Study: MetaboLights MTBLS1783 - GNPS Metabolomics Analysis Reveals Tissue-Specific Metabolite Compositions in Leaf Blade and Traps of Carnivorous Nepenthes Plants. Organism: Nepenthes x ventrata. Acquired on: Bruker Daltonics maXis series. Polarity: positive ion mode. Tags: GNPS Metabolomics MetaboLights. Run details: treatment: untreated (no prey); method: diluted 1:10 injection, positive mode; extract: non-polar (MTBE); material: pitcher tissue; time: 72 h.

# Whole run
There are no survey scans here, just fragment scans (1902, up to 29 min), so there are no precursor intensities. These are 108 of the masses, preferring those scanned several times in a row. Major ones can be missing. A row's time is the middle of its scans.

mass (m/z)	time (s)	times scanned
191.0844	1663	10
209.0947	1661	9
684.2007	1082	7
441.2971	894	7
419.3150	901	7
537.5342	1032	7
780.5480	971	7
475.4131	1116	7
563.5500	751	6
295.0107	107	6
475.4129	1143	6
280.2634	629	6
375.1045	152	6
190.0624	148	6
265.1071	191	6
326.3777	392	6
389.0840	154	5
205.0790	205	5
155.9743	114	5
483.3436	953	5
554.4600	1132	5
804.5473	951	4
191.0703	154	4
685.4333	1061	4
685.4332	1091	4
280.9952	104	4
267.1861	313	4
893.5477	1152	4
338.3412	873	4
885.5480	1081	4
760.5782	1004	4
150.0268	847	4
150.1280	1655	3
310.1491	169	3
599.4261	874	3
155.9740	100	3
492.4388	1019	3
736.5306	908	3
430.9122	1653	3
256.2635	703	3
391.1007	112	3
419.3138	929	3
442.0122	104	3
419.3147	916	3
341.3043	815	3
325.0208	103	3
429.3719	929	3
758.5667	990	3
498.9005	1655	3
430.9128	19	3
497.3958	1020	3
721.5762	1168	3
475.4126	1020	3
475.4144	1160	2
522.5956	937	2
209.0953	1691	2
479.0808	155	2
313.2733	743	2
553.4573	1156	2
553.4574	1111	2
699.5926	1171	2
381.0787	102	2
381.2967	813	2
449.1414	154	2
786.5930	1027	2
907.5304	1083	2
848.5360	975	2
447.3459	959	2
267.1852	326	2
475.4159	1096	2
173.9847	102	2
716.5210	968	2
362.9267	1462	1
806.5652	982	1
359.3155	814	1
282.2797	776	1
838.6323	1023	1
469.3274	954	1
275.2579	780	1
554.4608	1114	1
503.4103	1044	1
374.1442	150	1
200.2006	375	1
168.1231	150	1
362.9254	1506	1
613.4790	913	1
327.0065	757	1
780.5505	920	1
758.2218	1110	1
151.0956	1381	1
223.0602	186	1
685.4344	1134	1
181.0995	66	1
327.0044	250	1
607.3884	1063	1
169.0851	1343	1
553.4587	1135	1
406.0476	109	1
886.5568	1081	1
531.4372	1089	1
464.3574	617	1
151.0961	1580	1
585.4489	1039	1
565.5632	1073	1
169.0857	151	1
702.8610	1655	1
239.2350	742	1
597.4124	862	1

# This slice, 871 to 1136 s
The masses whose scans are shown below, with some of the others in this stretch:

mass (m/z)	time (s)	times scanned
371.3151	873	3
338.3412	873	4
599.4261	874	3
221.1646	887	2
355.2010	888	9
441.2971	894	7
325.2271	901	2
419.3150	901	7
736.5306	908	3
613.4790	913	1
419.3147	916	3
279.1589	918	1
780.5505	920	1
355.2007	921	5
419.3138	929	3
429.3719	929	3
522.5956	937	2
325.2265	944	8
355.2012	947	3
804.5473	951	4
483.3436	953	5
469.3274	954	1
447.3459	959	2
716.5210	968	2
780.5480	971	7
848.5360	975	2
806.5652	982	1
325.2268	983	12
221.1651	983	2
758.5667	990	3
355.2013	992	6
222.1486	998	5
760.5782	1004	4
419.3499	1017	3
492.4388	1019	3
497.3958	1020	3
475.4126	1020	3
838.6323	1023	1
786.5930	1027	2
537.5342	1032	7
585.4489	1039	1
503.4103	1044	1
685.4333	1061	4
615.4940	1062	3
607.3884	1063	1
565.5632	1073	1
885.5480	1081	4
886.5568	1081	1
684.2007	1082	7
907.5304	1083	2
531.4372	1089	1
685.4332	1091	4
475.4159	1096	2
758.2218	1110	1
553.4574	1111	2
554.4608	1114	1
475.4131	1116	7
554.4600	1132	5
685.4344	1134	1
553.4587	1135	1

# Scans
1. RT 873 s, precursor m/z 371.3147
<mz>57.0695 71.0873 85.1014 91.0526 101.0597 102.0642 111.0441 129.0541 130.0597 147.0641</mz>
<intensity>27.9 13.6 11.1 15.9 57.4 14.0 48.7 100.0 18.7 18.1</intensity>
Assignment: Composition C22H43O4+; not identified further. Confidence 0.99.

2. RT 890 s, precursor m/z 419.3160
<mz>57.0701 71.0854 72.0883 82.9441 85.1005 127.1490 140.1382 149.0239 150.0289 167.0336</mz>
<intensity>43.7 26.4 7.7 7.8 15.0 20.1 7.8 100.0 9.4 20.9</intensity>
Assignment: Ion C26H43O4+, likely [M+H]+ of C26H42O4; structure open. A better scan would help confirm this. Confidence 0.79.
Ranked candidates for C26H42O4 [M+H]+: Diisononyl phthalate, CC(C)CCCCCCOC(=O)c1ccccc1C(=O)OCCCCCCC(C)C 0.21; Bis(3,5,5-trimethylhexyl) phthalate, CC(CCOC(=O)c1ccccc1C(=O)OCCC(C)CC(C)(C)C)CC(C)(C)C 0.13; bis(4,6-dimethylheptyl) benzene-1,2-dicarboxylate, CC(C)CC(C)CCCOC(=O)c1ccccc1C(=O)OCCCC(C)CC(C)C 0.07; CCCCC(C)CCCOC(=O)c1ccccc1C(=O)OCCCCCCC(C)C 0.04; bis(4,5-dimethylheptyl) benzene-1,2-dicarboxylate, CCC(C)C(C)CCCOC(=O)c1ccccc1C(=O)OCCCC(C)C(C)CC 0.04; other 0.51

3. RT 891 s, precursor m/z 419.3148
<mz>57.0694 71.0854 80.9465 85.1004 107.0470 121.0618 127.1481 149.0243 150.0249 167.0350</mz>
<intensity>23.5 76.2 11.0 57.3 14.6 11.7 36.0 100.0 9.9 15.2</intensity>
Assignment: Ion C26H43O4+, likely [M+H]+ of C26H42O4; structure open. A better scan would help confirm this. Confidence 0.81.
Ranked candidates for C26H42O4 [M+H]+: Diisononyl phthalate, CC(C)CCCCCCOC(=O)c1ccccc1C(=O)OCCCCCCC(C)C 0.21; Bis(3,5,5-trimethylhexyl) phthalate, CC(CCOC(=O)c1ccccc1C(=O)OCCC(C)CC(C)(C)C)CC(C)(C)C 0.13; bis(4,6-dimethylheptyl) benzene-1,2-dicarboxylate, CC(C)CC(C)CCCOC(=O)c1ccccc1C(=O)OCCCC(C)CC(C)C 0.07; CCCCC(C)CCCOC(=O)c1ccccc1C(=O)OCCCCCCC(C)C 0.04; bis(4,5-dimethylheptyl) benzene-1,2-dicarboxylate, CCC(C)C(C)CCCOC(=O)c1ccccc1C(=O)OCCCC(C)C(C)CC 0.04; other 0.51

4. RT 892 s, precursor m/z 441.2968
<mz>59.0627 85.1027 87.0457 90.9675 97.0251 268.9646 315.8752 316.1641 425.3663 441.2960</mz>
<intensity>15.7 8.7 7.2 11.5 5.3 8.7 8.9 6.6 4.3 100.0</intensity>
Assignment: Tentative composition C26H42NaO4+. A better scan would help confirm this.

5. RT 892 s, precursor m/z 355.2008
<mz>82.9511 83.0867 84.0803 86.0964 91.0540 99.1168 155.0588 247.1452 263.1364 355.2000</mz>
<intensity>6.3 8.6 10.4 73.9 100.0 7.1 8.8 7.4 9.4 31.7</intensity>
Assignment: Composition C21H27N2O3+; not identified further. A better scan would help confirm this. Confidence 0.91.

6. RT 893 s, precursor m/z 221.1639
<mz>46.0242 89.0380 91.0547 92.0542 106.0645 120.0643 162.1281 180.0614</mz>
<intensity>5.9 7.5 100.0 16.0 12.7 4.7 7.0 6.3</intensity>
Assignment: Assigned product ions: 162.1281 C11H16N+, 106.0645 C7H8N+, 91.0547 C7H7+, 89.0380 C7H5+. Ion C13H21N2O+, likely [M+H]+ of C13H20N2O; structure open. Confidence 0.79.

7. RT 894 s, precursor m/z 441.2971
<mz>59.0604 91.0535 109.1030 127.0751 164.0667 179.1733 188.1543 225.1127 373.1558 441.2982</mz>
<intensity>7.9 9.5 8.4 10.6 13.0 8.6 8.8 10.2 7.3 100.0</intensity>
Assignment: Tentative composition C26H42NaO4+. A better scan would help confirm this.

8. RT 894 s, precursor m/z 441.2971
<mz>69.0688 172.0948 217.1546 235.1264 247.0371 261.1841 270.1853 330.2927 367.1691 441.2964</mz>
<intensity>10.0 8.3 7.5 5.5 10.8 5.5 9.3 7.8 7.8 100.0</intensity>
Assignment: Tentative composition C26H42NaO4+. A better scan would help confirm this.

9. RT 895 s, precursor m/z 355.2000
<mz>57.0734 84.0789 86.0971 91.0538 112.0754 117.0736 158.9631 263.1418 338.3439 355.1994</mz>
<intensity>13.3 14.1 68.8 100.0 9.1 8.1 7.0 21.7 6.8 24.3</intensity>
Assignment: Composition C21H27N2O3+; not identified further. A better scan would help confirm this. Confidence 0.93.

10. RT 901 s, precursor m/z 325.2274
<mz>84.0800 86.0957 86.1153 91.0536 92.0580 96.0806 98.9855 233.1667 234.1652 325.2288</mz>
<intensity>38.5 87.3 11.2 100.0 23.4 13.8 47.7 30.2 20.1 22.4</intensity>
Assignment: Likely Denatonium, CC[N+](CC)(CC(=O)Nc1c(C)cccc1C)Cc1ccccc1 (C21H29N2O, [M]+). Confidence 0.86.
Ranked candidates for C21H29N2O [M]+: Denatonium, CC[N+](CC)(CC(=O)Nc1c(C)cccc1C)Cc1ccccc1 0.86; other 0.14

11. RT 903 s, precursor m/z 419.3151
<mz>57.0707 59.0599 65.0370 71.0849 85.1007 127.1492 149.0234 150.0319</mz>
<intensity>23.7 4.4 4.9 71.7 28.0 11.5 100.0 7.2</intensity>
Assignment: Small ions: 85.1007 C6H13+, 71.0849 C5H11+, 57.0707 C4H9+. Formula candidates: C26H43O4+, score 0.73. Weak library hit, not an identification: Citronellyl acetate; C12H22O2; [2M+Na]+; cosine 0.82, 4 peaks.

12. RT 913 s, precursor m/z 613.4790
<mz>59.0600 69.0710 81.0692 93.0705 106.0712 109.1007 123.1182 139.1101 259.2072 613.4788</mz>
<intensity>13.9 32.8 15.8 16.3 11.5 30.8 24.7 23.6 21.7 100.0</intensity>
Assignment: Tentative composition C39H65O5+.

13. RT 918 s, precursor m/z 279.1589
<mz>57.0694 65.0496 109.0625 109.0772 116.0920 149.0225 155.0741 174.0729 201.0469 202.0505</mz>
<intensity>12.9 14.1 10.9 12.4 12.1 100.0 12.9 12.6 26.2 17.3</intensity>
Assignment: Fragments: 149.0225 C8H5O3+, 57.0694 C4H9+. Ion C16H23O4+, likely [M+H]+ of C16H22O4; structure open.

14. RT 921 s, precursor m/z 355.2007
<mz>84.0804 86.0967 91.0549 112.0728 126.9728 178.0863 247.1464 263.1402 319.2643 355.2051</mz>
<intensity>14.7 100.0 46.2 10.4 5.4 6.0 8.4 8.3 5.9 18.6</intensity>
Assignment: Tentative composition C21H27N2O3+. A better scan would help confirm this. Confidence 0.79.

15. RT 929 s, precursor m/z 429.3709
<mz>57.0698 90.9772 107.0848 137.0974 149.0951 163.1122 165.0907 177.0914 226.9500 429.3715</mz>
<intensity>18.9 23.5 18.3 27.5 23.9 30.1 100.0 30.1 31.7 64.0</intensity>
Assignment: Composition C29H49O2+; not identified further. Confidence 0.98.

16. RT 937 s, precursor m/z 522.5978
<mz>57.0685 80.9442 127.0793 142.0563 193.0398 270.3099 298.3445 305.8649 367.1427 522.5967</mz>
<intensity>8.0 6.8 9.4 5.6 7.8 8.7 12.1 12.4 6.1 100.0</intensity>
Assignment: Composition C36H76N+; not identified further. A better scan would help confirm this.

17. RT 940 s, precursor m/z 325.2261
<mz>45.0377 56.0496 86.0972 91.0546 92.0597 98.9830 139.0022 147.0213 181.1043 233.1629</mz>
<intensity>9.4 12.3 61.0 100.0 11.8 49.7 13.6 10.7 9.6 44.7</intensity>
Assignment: Likely Denatonium, CC[N+](CC)(CC(=O)Nc1c(C)cccc1C)Cc1ccccc1 (C21H29N2O, [M]+). Confidence 0.86.
Ranked candidates for C21H29N2O [M]+: Denatonium, CC[N+](CC)(CC(=O)Nc1c(C)cccc1C)Cc1ccccc1 0.86; other 0.14

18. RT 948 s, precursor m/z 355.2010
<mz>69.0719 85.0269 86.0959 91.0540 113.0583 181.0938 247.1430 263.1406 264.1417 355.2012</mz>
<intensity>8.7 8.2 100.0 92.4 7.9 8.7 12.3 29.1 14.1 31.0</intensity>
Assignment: Composition C21H27N2O3+; not identified further. A better scan would help confirm this. Confidence 0.92.

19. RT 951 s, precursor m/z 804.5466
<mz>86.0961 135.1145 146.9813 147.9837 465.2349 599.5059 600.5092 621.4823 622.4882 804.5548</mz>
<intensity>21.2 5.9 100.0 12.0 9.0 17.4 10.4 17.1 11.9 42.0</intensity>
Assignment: Ion C44H80NNaO8P+, likely [M+Na]+ of C44H80NO8P; structure open. A better scan would help confirm this. Confidence 0.93.

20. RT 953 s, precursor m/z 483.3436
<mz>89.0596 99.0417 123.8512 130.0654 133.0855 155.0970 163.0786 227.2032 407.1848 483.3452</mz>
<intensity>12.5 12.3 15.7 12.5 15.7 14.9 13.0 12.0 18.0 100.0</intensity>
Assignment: Composition C29H48NaO4+; not identified further. This ion alone may not settle the call.

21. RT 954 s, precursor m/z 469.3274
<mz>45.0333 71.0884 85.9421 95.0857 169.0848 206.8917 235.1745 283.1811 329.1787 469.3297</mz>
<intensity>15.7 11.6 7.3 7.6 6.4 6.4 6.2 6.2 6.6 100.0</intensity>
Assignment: Composition C28H46NaO4+; not identified further. This ion alone may not settle the call.

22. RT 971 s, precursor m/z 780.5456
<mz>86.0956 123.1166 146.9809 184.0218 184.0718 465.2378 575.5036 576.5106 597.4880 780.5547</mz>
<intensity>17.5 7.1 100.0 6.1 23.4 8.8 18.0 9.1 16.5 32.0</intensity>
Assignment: Assigned ions: 597.4880 C39H65O4+, 465.2378 C23H39NaO6P+, 146.9809 C2H5NaO4P+, 86.0956 C5H12N+. Tentatively the lipid PC 34:2 (C42H80NO8P, [M+Na]+). Confidence 0.56.

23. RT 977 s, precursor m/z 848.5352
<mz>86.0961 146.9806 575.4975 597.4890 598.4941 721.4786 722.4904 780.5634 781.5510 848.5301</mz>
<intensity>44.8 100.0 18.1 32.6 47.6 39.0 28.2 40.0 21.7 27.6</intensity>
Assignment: Small ions: 86.0961 C5H12N+. Formula: undetermined. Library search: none.

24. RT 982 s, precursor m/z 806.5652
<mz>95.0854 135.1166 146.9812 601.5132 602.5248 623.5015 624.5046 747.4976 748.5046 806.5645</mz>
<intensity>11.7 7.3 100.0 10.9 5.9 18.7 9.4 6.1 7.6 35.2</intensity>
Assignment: Assigned product ions: 601.5132 C39H69O4+, 135.1166 C10H15+, 95.0854 C7H11+. Composition C46H81NO8P+; not identified further.

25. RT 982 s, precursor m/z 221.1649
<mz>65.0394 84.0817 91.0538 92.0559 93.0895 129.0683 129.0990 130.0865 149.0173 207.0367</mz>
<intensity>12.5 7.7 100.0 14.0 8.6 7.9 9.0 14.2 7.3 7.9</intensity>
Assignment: Composition C13H21N2O+; not identified further. A better scan would help confirm this. Confidence 0.97.

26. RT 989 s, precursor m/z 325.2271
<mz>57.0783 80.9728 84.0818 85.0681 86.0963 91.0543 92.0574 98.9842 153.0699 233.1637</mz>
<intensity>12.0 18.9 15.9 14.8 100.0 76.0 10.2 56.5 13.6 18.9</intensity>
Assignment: Composition C21H29N2O+; not identified further. A better scan would help confirm this. Confidence 0.95.

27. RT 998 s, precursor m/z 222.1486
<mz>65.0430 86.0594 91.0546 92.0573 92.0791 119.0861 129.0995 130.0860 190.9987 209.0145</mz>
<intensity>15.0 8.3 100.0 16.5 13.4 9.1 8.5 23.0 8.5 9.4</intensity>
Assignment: Tentative composition C13H20NO2+. Confidence 0.79.

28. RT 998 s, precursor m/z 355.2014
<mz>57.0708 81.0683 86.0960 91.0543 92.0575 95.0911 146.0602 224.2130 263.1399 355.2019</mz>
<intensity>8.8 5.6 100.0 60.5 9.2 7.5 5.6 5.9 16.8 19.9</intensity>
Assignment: Tentative composition C21H27N2O3+. A better scan would help confirm this. Confidence 0.77.

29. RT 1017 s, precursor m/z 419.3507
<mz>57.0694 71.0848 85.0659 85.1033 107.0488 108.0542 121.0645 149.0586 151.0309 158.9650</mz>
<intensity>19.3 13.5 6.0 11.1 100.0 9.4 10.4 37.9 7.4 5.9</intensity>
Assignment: Ion C27H47O3+, likely [M+H]+ of C27H46O3; structure open. Confidence 0.95. Likely class: Fatty Acyls.
Ranked candidates for C27H46O3 [M+H]+: octadecyl 3-(4-hydroxyphenyl)propanoate, CCCCCCCCCCCCCCCCCCOC(=O)CCc1ccc(O)cc1 0.29; other 0.71

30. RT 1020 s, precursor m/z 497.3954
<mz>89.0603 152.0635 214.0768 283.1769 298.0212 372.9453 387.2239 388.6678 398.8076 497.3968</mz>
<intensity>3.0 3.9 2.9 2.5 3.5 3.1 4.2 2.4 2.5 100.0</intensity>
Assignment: Composition C31H54NaO3+; not identified further. This ion alone may not settle the call.

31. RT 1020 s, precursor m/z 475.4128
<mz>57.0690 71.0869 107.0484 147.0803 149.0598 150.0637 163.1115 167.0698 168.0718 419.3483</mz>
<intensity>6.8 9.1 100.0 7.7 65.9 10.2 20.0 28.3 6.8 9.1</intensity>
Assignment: Fragments: 167.0698 C9H11O3+, 163.1115 C11H15O+, 149.0598 C9H9O2+, 107.0484 C7H7O+. Tentatively octadecyl 3-(3-tert-butyl-4-hydroxyphenyl)propanoate, CCCCCCCCCCCCCCCCCCOC(=O)CCc1ccc(O)c(C(C)(C)C)c1 or a related isomer (C31H54O3, [M+H]+). Confidence 0.52. Likely class: Fatty Acyls.
Ranked candidates for C31H54O3 [M+H]+: octadecyl 3-(3-tert-butyl-4-hydroxyphenyl)propanoate, CCCCCCCCCCCCCCCCCCOC(=O)CCc1ccc(O)c(C(C)(C)C)c1 0.40; tetradecyl 3-(3,5-ditert-butyl-4-hydroxyphenyl)propanoate, CCCCCCCCCCCCCCOC(=O)CCc1cc(C(C)(C)C)c(O)c(C(C)(C)C)c1 0.04; other 0.56

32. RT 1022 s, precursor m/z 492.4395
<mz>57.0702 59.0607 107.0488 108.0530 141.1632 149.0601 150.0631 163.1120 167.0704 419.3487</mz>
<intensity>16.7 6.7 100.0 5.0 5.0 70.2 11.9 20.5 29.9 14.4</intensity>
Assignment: Comes out with scan 31, and together they fit one molecule, C31H54O3, as [M+H]+ there and [M+NH4]+ here. Tentatively octadecyl 3-(3-tert-butyl-4-hydroxyphenyl)propanoate, CCCCCCCCCCCCCCCCCCOC(=O)CCc1ccc(O)c(C(C)(C)C)c1 or a related isomer (C31H54O3, [M+NH4]+). Confidence 0.67.

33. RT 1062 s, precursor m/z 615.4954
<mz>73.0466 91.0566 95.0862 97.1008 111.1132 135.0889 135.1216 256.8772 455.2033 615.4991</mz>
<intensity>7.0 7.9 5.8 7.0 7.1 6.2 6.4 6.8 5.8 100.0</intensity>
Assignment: Fragment formulas: 97.1008 C7H13+, 95.0862 C7H11+. Tentative composition C39H67O5+.

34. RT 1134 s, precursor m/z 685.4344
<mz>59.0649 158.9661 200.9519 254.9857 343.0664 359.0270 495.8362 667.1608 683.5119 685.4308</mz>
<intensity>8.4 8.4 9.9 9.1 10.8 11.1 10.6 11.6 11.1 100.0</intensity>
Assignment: Tentative composition C42H63NaO4P+. This ion alone may not settle the call.

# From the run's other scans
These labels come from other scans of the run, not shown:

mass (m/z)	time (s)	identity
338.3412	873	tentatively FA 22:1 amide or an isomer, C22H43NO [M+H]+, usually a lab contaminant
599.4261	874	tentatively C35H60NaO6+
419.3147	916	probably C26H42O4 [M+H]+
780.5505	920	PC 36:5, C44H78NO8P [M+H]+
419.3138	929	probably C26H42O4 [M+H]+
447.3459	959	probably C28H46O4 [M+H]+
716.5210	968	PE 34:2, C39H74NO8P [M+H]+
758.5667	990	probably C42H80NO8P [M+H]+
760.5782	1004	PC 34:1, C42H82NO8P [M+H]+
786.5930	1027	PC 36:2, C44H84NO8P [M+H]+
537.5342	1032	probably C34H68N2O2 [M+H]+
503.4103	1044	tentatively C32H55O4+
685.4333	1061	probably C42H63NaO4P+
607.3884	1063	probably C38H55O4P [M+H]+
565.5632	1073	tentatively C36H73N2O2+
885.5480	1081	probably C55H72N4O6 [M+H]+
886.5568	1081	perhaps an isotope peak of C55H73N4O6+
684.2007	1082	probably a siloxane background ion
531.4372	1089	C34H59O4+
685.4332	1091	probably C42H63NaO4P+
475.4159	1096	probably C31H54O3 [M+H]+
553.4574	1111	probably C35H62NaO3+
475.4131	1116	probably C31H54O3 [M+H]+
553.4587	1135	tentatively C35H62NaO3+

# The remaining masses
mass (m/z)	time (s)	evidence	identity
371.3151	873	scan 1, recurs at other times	C22H43O4+ (perhaps background, or a peak's tail)
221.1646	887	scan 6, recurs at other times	probably C13H20N2O [M+H]+ (perhaps background, or a peak's tail)
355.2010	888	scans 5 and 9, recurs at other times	probably C21H27N2O3+ (perhaps background, or a peak's tail)
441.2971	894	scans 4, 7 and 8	tentatively C26H42NaO4+
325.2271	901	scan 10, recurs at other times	likely Denatonium, C21H29N2O [M]+, usually a lab contaminant (perhaps background, or a peak's tail)
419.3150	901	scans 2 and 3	probably C26H42O4 [M+H]+
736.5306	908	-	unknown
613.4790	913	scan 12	tentatively C39H65O5+
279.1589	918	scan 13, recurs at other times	probably C16H22O4 [M+H]+ (perhaps background, or a peak's tail)
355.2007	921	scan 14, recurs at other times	tentatively C21H27N2O3+ (perhaps background, or a peak's tail)
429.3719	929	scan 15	C29H49O2+
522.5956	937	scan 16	probably C36H76N+
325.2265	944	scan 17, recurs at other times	likely Denatonium, C21H29N2O [M]+, usually a lab contaminant (perhaps background, or a peak's tail)
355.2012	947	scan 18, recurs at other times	probably C21H27N2O3+ (perhaps background, or a peak's tail)
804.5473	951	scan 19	probably C44H80NO8P [M+Na]+
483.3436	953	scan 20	probably C29H48NaO4+
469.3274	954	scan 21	probably C28H46NaO4+
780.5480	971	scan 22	tentatively PC 34:2, C42H80NO8P [M+Na]+
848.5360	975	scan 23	unknown
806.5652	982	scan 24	probably C46H81NO8P+
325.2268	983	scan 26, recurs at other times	probably C21H29N2O+ (perhaps background, or a peak's tail)
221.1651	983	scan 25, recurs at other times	probably C13H21N2O+ (perhaps background, or a peak's tail)
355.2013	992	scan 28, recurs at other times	tentatively C21H27N2O3+ (perhaps background, or a peak's tail)
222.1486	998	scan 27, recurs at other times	tentatively C13H20NO2+ (perhaps background, or a peak's tail)
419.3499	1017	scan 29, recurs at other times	probably C27H46O3 [M+H]+ (perhaps background, or a peak's tail)
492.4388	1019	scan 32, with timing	probably [M+NH4]+ of the molecule that gives 475.4126 (C31H54O3), usually a lab contaminant
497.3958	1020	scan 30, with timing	probably [M+Na]+ of the molecule that gives 475.4126 (C31H54O3), usually a lab contaminant
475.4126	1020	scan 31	tentatively octadecyl 3-(3-tert-butyl-4-hydroxyphenyl)propanoate or an isomer, C31H54O3 [M+H]+, usually a lab contaminant
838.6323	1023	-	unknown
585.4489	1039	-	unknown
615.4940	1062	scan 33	tentatively C39H67O5+
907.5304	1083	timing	probably [M+Na]+ of the molecule that gives 885.5480 (C55H72N4O6)
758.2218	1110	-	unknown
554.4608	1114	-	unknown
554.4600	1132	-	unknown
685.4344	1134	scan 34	tentatively C42H63NaO4P+

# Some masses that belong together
- At 1020 s, 3 masses probably come from one molecule, tentatively octadecyl 3-(3-tert-butyl-4-hydroxyphenyl)propanoate or an isomer (C31H54O3), usually a lab contaminant: 475.4126 [M+H]+, 497.3958 [M+Na]+ and 492.4388 [M+NH4]+.
- At 1081 s, 2 masses probably come from one molecule, C55H72N4O6: 885.5480 [M+H]+ and 907.5304 [M+Na]+.